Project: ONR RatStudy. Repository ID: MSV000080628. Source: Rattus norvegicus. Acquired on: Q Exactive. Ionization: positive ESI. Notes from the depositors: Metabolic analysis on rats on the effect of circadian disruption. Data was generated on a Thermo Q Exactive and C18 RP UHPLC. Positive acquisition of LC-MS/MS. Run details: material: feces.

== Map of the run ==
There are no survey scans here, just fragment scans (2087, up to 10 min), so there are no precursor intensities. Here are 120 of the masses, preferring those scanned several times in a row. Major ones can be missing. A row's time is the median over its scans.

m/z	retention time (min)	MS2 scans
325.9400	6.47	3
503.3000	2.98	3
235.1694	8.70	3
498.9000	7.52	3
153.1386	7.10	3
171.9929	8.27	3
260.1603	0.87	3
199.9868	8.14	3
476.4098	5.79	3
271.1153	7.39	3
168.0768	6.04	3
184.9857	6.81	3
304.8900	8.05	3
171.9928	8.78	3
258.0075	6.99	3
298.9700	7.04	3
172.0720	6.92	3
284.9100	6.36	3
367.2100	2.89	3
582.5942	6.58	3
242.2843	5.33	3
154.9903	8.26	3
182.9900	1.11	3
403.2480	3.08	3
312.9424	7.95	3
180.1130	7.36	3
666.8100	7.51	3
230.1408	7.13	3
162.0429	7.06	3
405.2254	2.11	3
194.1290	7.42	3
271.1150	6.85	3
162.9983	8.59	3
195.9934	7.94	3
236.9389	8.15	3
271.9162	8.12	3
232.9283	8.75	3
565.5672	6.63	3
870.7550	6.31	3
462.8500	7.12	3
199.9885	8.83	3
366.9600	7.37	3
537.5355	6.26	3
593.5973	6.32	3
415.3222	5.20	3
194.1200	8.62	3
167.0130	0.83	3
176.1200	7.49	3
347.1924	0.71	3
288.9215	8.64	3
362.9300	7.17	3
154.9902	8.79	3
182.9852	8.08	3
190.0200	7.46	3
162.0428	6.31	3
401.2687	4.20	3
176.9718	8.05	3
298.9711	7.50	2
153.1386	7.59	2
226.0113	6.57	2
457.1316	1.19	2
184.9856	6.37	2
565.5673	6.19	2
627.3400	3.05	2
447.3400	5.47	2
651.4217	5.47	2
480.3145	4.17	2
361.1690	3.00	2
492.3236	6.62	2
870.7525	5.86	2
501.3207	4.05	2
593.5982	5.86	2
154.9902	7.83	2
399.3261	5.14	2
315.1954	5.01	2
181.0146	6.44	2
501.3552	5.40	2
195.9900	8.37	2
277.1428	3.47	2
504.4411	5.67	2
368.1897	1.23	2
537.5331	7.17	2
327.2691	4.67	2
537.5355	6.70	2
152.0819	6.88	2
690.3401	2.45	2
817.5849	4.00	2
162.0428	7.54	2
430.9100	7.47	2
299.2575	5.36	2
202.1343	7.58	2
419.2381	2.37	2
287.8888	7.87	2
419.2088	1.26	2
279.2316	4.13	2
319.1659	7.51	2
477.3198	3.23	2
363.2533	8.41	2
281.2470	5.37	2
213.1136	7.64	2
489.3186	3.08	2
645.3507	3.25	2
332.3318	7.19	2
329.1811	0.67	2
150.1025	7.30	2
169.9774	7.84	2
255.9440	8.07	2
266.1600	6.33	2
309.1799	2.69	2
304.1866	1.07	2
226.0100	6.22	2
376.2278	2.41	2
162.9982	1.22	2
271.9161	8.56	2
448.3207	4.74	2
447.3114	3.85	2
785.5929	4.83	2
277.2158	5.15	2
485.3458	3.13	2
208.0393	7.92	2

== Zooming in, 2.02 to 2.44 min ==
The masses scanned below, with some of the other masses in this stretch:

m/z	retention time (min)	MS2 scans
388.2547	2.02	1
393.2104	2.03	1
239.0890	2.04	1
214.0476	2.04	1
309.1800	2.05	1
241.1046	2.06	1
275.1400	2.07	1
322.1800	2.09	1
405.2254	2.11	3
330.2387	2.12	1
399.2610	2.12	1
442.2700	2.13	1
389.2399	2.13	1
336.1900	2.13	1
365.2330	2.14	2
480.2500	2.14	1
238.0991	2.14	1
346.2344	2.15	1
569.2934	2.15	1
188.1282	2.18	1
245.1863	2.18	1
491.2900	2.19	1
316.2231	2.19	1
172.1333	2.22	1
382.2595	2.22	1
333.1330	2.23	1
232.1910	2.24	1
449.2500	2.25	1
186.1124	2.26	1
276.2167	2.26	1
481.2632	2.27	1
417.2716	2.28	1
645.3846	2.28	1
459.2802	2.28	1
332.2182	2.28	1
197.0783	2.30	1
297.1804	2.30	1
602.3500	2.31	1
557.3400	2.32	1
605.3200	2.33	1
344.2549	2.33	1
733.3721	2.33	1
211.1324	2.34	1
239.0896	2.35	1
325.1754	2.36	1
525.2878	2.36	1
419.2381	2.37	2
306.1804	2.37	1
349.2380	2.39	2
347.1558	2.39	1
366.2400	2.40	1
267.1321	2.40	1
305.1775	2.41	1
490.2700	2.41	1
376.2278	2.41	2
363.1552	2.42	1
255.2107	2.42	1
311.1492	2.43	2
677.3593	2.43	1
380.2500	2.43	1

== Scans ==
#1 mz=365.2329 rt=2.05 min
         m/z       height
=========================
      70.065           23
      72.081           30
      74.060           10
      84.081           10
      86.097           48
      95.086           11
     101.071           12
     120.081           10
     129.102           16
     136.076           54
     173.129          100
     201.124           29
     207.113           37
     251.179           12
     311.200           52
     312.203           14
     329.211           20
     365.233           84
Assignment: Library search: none. No confident formula. Precursor loses 2 H2O to 329.211, 3 H2O to 311.200. Small ions: 120.081 C8H10N+, 101.071 C4H9N2O+, 95.086 C7H11+, 86.097 C5H12N+, 84.081 C5H10N+, 74.060 C3H8NO+, 72.081 C4H10N+, 70.065 C4H8N+. Often a marker: 86.097 (leucine or isoleucine immonium), 70.065 (proline immonium); isomers are possible.

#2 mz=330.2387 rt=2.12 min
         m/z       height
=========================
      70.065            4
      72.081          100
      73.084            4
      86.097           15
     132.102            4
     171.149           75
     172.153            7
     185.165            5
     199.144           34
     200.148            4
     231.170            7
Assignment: Likely formula C16H31N3O4 ([M+H]+, ion C16H32N3O4+). (p = 0.99).
Candidates for C16H31N3O4 [M+H]+, with the chance of each:
  Val-Val-Leu, CC(C)CC(NC(=O)C(NC(=O)C(N)C(C)C)C(C)C)C(=O)O, p=0.29
  Val-Val-Ile, CCC(C)C(NC(=O)C(NC(=O)C(N)C(C)C)C(C)C)C(=O)O, p=0.18
  other, p=0.53
Fragment ions:
  72.081 C4H10N+
  86.097 C5H12N+
  171.149 C9H19N2O+
  185.165 C10H21N2O+
  199.144 C10H19N2O2+
  231.170 C11H23N2O3+ (C5H9NO lost)

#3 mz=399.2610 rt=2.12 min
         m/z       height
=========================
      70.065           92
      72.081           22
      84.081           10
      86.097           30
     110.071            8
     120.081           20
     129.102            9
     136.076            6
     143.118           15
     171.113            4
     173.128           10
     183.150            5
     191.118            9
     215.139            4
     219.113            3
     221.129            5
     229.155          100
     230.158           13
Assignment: Tentatively CCC(C)C(NC(=O)C1CCCN1C(=O)C(NC(=O)C(C)N)C(C)C)C(=O)O or a related isomer (C19H34N4O5, [M+H]+). (p = 0.52). Class: Polypeptides.
Candidates for C19H34N4O5 [M+H]+, with the chance of each:
  CCC(C)C(NC(=O)C1CCCN1C(=O)C(NC(=O)C(C)N)C(C)C)C(=O)O, p=0.12
  CCC(C)C(NC(=O)C1CCCN1C(=O)C(C)NC(=O)C(N)C(C)C)C(=O)O (in silico), p=0.04
  other, p=0.84
Fragment ions:
  70.065 C4H8N+
  72.081 C4H10N+
  84.081 C5H10N+
  86.097 C5H12N+
  110.071 C5H8N3+
  120.081 C8H10N+
  129.102 C6H13N2O+
  136.076 C8H10NO+
  143.118 C7H15N2O+
  171.113 C8H15N2O2+
  173.128 C8H17N2O2+
  183.150 C10H19N2O+
  191.118 C11H15N2O+
  221.129 C12H17N2O2+
  229.155 C11H21N2O3+

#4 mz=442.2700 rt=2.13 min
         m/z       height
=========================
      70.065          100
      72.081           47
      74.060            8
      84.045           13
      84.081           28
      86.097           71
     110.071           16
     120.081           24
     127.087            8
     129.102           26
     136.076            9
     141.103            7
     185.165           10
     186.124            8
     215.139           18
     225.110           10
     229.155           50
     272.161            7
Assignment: Likely formula C25H35N3O4 ([M+H]+, ion C25H36N3O4+). A better scan would help confirm this. (p = 0.72).
Candidates for C25H35N3O4 [M+H]+, with the chance of each:
  NCCCCN(CCCNC(=O)CCc1ccc(O)cc1)C(=O)CCc1ccc(O)cc1 (in silico), p=0.07
  O=C(CCc1ccc(O)cc1)NCCCCNCCCNC(=O)CCc1ccc(O)cc1 (in silico), p=0.04
  other, p=0.89
Fragment ions:
  70.065 C4H8N+
  72.081 C4H10N+
  74.060 C3H8NO+
  84.045 C4H6NO+
  84.081 C5H10N+
  86.097 C5H12N+
  110.071 C5H8N3+
  120.081 C8H10N+
  127.087 C6H11N2O+
  129.102 C6H13N2O+
  136.076 C8H10NO+
  141.103 C7H13N2O+
  185.165 C10H21N2O+
  186.124 C8H16N3O2+
  215.139 C10H19N2O3+
  229.155 C11H21N2O3+
  272.161 C12H22N3O4+

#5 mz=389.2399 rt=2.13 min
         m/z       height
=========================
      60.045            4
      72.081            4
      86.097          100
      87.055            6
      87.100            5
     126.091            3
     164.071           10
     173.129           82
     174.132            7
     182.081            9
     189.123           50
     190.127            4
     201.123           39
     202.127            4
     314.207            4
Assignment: Likely formula C17H32N4O6 ([M+H]+, ion C17H33N4O6+). (p = 0.98). Class: Polypeptides.
Candidates for C17H32N4O6 [M+H]+, with the chance of each:
  CC(C)CC(NC(=O)C(N)CO)C(=O)NC(CC(C)C)C(=O)NCC(=O)O (in silico), p=0.12
  CCC(C)C(NC(=O)C(N)CO)C(=O)NC(CC(C)C)C(=O)NCC(=O)O (in silico), p=0.03
  other, p=0.85
Fragment ions:
  86.097 C5H12N+
  87.055 C3H7N2O+
  164.071 C9H10NO2+
  173.129 C8H17N2O2+
  182.081 C9H12NO3+
  189.123 C8H17N2O3+
  201.123 C9H17N2O3+
  314.207 C15H28N3O4+ (C2H5NO2 lost)

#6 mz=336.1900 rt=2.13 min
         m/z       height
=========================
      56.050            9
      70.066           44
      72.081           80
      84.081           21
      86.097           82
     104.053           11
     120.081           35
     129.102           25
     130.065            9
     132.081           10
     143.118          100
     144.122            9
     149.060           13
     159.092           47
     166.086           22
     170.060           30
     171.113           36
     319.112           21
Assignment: Tentatively Ala-Val-Phe, CC(N)C(=O)NC(C(=O)NC(Cc1ccccc1)C(=O)O)C(C)C or a related isomer (C17H25N3O4, [M+H]+). (p = 0.52). Class: Polypeptides.
Candidates for C17H25N3O4 [M+H]+, with the chance of each:
  Ala-Val-Phe, CC(N)C(=O)NC(C(=O)NC(Cc1ccccc1)C(=O)O)C(C)C, p=0.24
  Val-Ala-Phe, CC(NC(=O)C(N)C(C)C)C(=O)NC(Cc1ccccc1)C(=O)O, p=0.07
  other, p=0.69
Fragment ions:
  56.050 C3H6N+
  70.066 C4H8N+
  72.081 C4H10N+
  84.081 C5H10N+
  86.097 C5H12N+
  120.081 C8H10N+
  129.102 C6H13N2O+
  130.065 C9H8N+
  132.081 C9H10N+
  143.118 C7H15N2O+
  149.060 C9H9O2+
  159.092 C10H11N2+
  166.086 C9H12NO2+
  170.060 C11H8NO+
  171.113 C8H15N2O2+

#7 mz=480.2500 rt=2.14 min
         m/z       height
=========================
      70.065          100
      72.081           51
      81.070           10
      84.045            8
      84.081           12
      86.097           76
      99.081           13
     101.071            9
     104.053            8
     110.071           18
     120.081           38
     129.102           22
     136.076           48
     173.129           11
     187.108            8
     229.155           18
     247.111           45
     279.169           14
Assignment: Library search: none. Tentative formulas, best first: C27H34N3O5+ 0.10. Small ions: 120.081 C8H10N+, 101.071 C4H9N2O+, 86.097 C5H12N+, 84.081 C5H10N+, 84.045 C4H6NO+, 81.070 C6H9+, 72.081 C4H10N+, 70.065 C4H8N+. Often a marker: 120.081 (phenylalanine immonium), 86.097 (leucine or isoleucine immonium), 70.065 (proline immonium); isomers are possible.

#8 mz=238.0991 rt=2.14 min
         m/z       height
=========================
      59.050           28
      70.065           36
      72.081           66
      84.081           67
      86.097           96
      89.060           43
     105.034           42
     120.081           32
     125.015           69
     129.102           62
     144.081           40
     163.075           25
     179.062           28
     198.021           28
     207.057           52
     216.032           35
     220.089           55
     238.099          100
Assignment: Likely formula C13H16ClNO ([M+H]+, ion C13H17ClNO+). (p = 0.71).
Candidates for C13H16ClNO [M+H]+, with the chance of each:
  Ketamine, CNC1(c2ccccc2Cl)CCCCC1=O, p=0.36
  1-(2-chlorophenyl)-2-methyliminocyclohexan-1-ol, CN=C1CCCCC1(O)c1ccccc1Cl, p=0.11
  other, p=0.53
Fragment ions:
  59.050 C3H7O+
  70.065 C4H8N+
  72.081 C4H10N+
  84.081 C5H10N+
  86.097 C5H12N+
  105.034 C7H5O+
  120.081 C8H10N+
  125.015 C7H6Cl+
  144.081 C10H10N+ (C3H7ClO lost)
  179.062 C11H12Cl+ (C2H5NO lost)
  207.057 C12H12ClO+ (CH5N lost)
  220.089 C13H15ClN+ (H2O lost)
  238.099 C13H17ClNO+ precursor

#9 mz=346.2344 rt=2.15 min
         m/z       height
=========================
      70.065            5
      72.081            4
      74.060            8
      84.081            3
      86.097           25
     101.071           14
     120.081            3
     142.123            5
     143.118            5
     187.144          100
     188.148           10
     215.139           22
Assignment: Likely formula C16H31N3O5 ([M+H]+, ion C16H32N3O5+). (p = 0.97).
Candidates for C16H31N3O5 [M+H]+, with the chance of each:
  Thr-Ile-Ile, CCC(C)C(NC(=O)C(NC(=O)C(N)C(C)O)C(C)CC)C(=O)O, p=0.13
  Thr-Ile-Leu, CCC(C)C(NC(=O)C(N)C(C)O)C(=O)NC(CC(C)C)C(=O)O, p=0.07
  Thr-Leu-Ile, CCC(C)C(NC(=O)C(CC(C)C)NC(=O)C(N)C(C)O)C(=O)O, p=0.05
  other, p=0.75
Fragment ions:
  70.065 C4H8N+
  72.081 C4H10N+
  74.060 C3H8NO+
  86.097 C5H12N+
  101.071 C4H9N2O+
  142.123 C8H16NO+
  143.118 C7H15N2O+
  187.144 C9H19N2O2+
  215.139 C10H19N2O3+

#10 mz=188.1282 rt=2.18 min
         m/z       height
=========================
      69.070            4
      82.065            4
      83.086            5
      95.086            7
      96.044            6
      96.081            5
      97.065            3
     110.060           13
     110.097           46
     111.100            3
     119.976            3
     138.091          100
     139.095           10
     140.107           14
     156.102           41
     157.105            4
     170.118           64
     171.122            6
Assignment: Likely formula C9H17NO3 ([M+H]+, ion C9H18NO3+). (p = 0.99).
Fragment ions:
  82.065 C5H8N+
  83.086 C6H11+
  95.086 C7H11+ (C2H7NO3 lost)
  96.044 C5H6NO+
  96.081 C6H10N+ (C3H8O3 lost)
  110.060 C6H8NO+
  110.097 C7H12N+ (C2H6O3 lost)
  138.091 C8H12NO+
  140.107 C8H14NO+ (CH4O2 lost)
  156.102 C8H14NO2+ (CH4O lost)
  170.118 C9H16NO2+ (H2O lost)

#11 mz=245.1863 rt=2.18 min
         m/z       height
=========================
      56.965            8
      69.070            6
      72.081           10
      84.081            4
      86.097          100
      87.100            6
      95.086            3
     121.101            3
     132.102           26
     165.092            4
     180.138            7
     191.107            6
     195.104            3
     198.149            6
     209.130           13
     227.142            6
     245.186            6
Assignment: Likely formula C12H24N2O3 ([M+H]+, ion C12H25N2O3+). (p = 0.92). Class: Carboxylic acids and derivatives.
Candidates for C12H24N2O3 [M+H]+, with the chance of each:
  H-Leu-Ile-OH, CCC(C)C(NC(=O)C(N)CC(C)C)C(=O)O, p=0.21
  Leucylleucine, CC(C)CC(N)C(=O)NC(CC(C)C)C(=O)O, p=0.04
  other, p=0.75
Fragment ions:
  69.070 C5H9+
  72.081 C4H10N+
  84.081 C5H10N+
  86.097 C5H12N+
  132.102 C6H14NO2+
  180.138 C11H18NO+
  198.149 C11H20NO2+ (CH5NO lost)
  245.186 C12H25N2O3+ precursor

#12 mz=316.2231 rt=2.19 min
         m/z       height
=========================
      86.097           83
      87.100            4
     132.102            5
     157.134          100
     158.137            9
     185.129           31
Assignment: Likely formula C15H29N3O4 ([M+H]+, ion C15H30N3O4+). (p = 1.00).
Candidates for C15H29N3O4 [M+H]+, with the chance of each:
  Ala-Ile-Ile, CCC(C)C(NC(=O)C(NC(=O)C(C)N)C(C)CC)C(=O)O, p=0.08
  Ala-Ile-Leu, CCC(C)C(NC(=O)C(C)N)C(=O)NC(CC(C)C)C(=O)O, p=0.06
  Ala-Leu-Ile, CCC(C)C(NC(=O)C(CC(C)C)NC(=O)C(C)N)C(=O)O, p=0.05
  Ala-Leu-Leu, CC(C)CC(NC(=O)C(CC(C)C)NC(=O)C(C)N)C(=O)O, p=0.03
  other, p=0.78
Fragment ions:
  86.097 C5H12N+
  132.102 C6H14NO2+
  157.134 C8H17N2O+
  185.129 C9H17N2O2+

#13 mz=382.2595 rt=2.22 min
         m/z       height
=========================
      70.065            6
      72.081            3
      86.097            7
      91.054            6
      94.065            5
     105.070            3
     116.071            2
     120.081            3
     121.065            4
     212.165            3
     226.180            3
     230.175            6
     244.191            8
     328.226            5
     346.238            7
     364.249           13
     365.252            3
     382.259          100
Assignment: Likely formula C21H35NO5 ([M+H]+, ion C21H36NO5+). (p = 0.98).
Fragment ions:
  70.065 C4H8N+
  72.081 C4H10N+
  86.097 C5H12N+
  91.054 C7H7+
  94.065 C6H8N+
  105.070 C8H9+
  116.071 C5H10NO2+
  120.081 C8H10N+
  121.065 C8H9O+
  212.165 C12H22NO2+
  226.180 C13H24NO2+
  230.175 C12H24NO3+
  244.191 C13H26NO3+
  328.226 C21H30NO2+ (3 H2O lost)
  346.238 C21H32NO3+ (2 H2O lost)
  364.249 C21H34NO4+ (H2O lost)
  382.259 C21H36NO5+ precursor

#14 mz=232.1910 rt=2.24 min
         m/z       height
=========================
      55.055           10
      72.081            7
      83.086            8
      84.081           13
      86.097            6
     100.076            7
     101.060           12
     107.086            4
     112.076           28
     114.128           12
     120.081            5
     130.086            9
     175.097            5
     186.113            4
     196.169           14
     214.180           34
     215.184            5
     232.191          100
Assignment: Likely formula C12H25NO3 ([M+H]+, ion C12H26NO3+). (p = 0.99).
Fragment ions:
  55.055 C4H7+
  72.081 C4H10N+
  83.086 C6H11+
  84.081 C5H10N+
  86.097 C5H12N+
  100.076 C5H10NO+
  101.060 C5H9O2+
  107.086 C8H11+
  112.076 C6H10NO+
  114.128 C7H16N+
  120.081 C8H10N+
  130.086 C6H12NO2+
  196.169 C12H22NO+ (2 H2O lost)
  214.180 C12H24NO2+ (H2O lost)
  232.191 C12H26NO3+ precursor

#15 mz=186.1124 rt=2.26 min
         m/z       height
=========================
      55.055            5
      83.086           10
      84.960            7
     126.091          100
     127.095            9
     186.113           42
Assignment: Likely formula C9H15NO3 ([M+H]+, ion C9H16NO3+). (p = 0.93).
Fragment ions:
  55.055 C4H7+
  83.086 C6H11+
  126.091 C7H12NO+ (C2H4O2 lost)
  186.113 C9H16NO3+ precursor

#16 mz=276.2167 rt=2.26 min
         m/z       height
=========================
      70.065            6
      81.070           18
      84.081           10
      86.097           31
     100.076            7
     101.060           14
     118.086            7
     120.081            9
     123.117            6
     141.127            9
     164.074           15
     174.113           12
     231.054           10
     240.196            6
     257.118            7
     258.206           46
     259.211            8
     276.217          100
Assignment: Ion formula probably C14H30NO4+. (p = 0.50).
Fragment ions:
  70.065 C4H8N+
  81.070 C6H9+
  84.081 C5H10N+
  86.097 C5H12N+
  100.076 C5H10NO+
  101.060 C5H9O2+
  118.086 C5H12NO2+
  120.081 C8H10N+
  123.117 C9H15+
  141.127 C9H17O+
  174.113 C8H16NO3+
  240.196 C14H26NO2+ (2 H2O lost)
  258.206 C14H28NO3+ (H2O lost)
  276.217 C14H30NO4+ precursor

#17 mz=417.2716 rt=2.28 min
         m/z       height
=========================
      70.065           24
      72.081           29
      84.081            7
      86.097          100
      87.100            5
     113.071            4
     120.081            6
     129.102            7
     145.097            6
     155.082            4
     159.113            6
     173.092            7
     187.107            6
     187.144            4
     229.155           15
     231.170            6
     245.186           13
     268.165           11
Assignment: Likely formula C19H36N4O6 ([M+H]+, ion C19H37N4O6+). (p = 0.95).
Candidates for C19H36N4O6 [M+H]+, with the chance of each:
  CCC(C)C(NC(=O)C(CC(C)C)NC(=O)C(NC(=O)C(C)N)C(C)O)C(=O)O (in silico), p=0.07
  CCC(C)C(NC(=O)C(NC(=O)C(C)N)C(C)O)C(=O)NC(CC(C)C)C(=O)O (in silico), p=0.04
  CCC(C)C(NC(=O)C(NC(=O)C(NC(=O)C(C)N)C(C)O)C(C)CC)C(=O)O (in silico), p=0.03
  other, p=0.86
Fragment ions:
  70.065 C4H8N+
  72.081 C4H10N+
  84.081 C5H10N+
  86.097 C5H12N+
  120.081 C8H10N+
  129.102 C6H13N2O+
  145.097 C6H13N2O2+
  155.082 C7H11N2O2+
  159.113 C7H15N2O2+
  173.092 C7H13N2O3+
  187.107 C8H15N2O3+
  229.155 C11H21N2O3+
  231.170 C11H23N2O3+
  245.186 C12H25N2O3+
  268.165 C13H22N3O3+

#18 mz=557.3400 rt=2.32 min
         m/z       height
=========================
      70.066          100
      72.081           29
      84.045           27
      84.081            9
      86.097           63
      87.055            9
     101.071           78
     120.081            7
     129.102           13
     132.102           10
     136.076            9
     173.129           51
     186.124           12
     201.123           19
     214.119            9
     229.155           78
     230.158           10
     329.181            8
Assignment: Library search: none. No confident formula. Small ions: 120.081 C8H10N+, 101.071 C4H9N2O+, 87.055 C3H7N2O+, 86.097 C5H12N+, 84.081 C5H10N+, 84.045 C4H6NO+, 72.081 C4H10N+, 70.066 C4H8N+. Often a marker: 86.097 (leucine or isoleucine immonium), 84.045 (glutamate or glutamine fragment), 70.066 (proline immonium); isomers are possible.

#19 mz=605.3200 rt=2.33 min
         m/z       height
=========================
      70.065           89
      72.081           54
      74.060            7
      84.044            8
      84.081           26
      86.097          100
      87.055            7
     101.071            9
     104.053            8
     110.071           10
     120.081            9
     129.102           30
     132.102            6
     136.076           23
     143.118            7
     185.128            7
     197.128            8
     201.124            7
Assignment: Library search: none. No confident formula. Small ions: 120.081 C8H10N+, 101.071 C4H9N2O+, 87.055 C3H7N2O+, 86.097 C5H12N+, 84.081 C5H10N+, 84.044 C4H6NO+, 74.060 C3H8NO+, 72.081 C4H10N+, 70.065 C4H8N+. Often a marker: 86.097 (leucine or isoleucine immonium), 84.081 (lysine or pipecolate immonium), 70.065 (proline immonium); isomers are possible.

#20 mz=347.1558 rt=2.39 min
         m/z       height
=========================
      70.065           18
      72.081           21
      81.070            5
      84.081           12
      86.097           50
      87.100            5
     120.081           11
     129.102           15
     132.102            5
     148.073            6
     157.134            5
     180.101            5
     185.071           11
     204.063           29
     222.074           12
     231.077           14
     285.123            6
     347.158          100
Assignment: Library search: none. No confident formula. Small ions: 120.081 C8H10N+, 86.097 C5H12N+, 84.081 C5H10N+, 81.070 C6H9+, 72.081 C4H10N+, 70.065 C4H8N+. Often a marker: 120.081 (phenylalanine immonium), 86.097 (leucine or isoleucine immonium), 84.081 (lysine or pipecolate immonium); isomers are possible.

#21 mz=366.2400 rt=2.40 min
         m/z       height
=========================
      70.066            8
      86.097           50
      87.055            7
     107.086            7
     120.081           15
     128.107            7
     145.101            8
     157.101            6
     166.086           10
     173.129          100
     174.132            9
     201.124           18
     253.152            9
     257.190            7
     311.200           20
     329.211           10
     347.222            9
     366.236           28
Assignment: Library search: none. No confident formula. Small ions: 157.101 C12H13+, 145.101 C11H13+, 120.081 C8H10N+, 107.086 C8H11+, 87.055 C3H7N2O+, 86.097 C5H12N+, 70.066 C4H8N+. Often a marker: 86.097 (leucine or isoleucine immonium); isomers are possible.

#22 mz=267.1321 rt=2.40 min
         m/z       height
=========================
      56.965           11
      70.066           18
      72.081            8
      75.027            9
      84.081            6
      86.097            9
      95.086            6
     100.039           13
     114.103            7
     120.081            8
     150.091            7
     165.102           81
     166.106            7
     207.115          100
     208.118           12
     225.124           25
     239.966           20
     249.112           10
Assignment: Ion formula probably C13H19N2O4+. A better scan would help confirm this.

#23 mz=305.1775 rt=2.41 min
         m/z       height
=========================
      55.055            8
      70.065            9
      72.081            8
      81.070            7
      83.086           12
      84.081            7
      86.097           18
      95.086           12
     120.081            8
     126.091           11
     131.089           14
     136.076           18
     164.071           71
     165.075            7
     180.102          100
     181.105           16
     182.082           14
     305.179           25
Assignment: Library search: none. No confident formula. Small ions: 120.081 C8H10N+, 95.086 C7H11+, 86.097 C5H12N+, 84.081 C5H10N+, 83.086 C6H11+, 81.070 C6H9+, 72.081 C4H10N+, 70.065 C4H8N+, 55.055 C4H7+. Often a marker: 86.097 (leucine or isoleucine immonium); isomers are possible.

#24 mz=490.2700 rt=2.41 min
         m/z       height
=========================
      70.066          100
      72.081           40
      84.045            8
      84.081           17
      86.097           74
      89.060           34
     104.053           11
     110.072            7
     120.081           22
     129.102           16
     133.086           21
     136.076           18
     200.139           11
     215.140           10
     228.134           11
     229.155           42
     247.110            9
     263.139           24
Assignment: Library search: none. No confident formula. Small ions: 120.081 C8H10N+, 89.060 C4H9O2+, 86.097 C5H12N+, 84.081 C5H10N+, 84.045 C4H6NO+, 72.081 C4H10N+, 70.066 C4H8N+. Often a marker: 120.081 (phenylalanine immonium), 89.060 (polyethylene glycol unit), 86.097 (leucine or isoleucine immonium); isomers are possible.

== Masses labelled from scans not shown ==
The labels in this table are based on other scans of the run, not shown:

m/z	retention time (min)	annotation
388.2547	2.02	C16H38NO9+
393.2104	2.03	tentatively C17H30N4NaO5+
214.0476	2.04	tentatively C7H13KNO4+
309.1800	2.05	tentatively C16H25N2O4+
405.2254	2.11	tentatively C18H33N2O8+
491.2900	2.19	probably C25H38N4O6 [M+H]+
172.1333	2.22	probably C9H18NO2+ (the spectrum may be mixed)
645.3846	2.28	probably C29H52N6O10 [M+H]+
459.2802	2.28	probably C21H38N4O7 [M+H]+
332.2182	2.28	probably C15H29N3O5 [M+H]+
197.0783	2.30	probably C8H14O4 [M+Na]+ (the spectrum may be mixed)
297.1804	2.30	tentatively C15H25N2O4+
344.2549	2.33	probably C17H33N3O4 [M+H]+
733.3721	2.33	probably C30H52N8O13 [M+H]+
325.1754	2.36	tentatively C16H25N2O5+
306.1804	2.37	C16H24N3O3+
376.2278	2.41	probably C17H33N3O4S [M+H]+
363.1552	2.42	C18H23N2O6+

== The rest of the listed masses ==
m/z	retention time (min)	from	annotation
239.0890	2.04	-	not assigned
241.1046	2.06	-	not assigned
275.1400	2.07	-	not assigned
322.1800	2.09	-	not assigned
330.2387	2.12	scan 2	probably C16H31N3O4 [M+H]+
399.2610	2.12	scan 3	tentatively CCC(C)C(NC(=O)C1CCCN1C(=O)C(NC(=O)C(C)N)C(C)C)C(=O)O or an isomer, C19H34N4O5 [M+H]+
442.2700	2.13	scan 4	probably C25H35N3O4 [M+H]+
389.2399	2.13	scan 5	probably C17H32N4O6 [M+H]+
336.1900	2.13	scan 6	tentatively Ala-Val-Phe or an isomer, C17H25N3O4 [M+H]+
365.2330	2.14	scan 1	not assigned
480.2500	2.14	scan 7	not assigned
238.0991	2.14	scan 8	probably C13H16ClNO [M+H]+
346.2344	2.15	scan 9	probably C16H31N3O5 [M+H]+
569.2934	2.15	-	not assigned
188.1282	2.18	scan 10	probably C9H17NO3 [M+H]+
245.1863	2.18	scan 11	probably C12H24N2O3 [M+H]+
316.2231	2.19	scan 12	probably C15H29N3O4 [M+H]+
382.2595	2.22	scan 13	probably C21H35NO5 [M+H]+
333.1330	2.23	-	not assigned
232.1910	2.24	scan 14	probably C12H25NO3 [M+H]+
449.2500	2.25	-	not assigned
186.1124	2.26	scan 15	probably C9H15NO3 [M+H]+
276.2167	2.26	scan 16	tentatively C14H30NO4+
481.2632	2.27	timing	probably [M+Na]+ of the molecule that gives 459.2802 (C21H38N4O7)
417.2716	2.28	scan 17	probably C19H36N4O6 [M+H]+
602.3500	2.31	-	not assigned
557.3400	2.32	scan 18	not assigned
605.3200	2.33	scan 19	not assigned
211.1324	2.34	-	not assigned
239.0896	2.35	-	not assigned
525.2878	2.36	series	probably an ethoxylated polymer, in a series 44.026 Da apart in neutral mass
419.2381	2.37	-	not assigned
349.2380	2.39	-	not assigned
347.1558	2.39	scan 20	not assigned
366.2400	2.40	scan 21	not assigned
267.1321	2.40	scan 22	tentatively C13H19N2O4+
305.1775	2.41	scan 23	not assigned
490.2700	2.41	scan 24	not assigned
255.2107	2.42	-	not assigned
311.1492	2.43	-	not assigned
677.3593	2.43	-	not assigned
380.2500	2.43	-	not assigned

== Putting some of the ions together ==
- At 2.28 min, 2 masses probably come from one molecule, C21H38N4O7: 459.2802 [M+H]+ and 481.2632 [M+Na]+.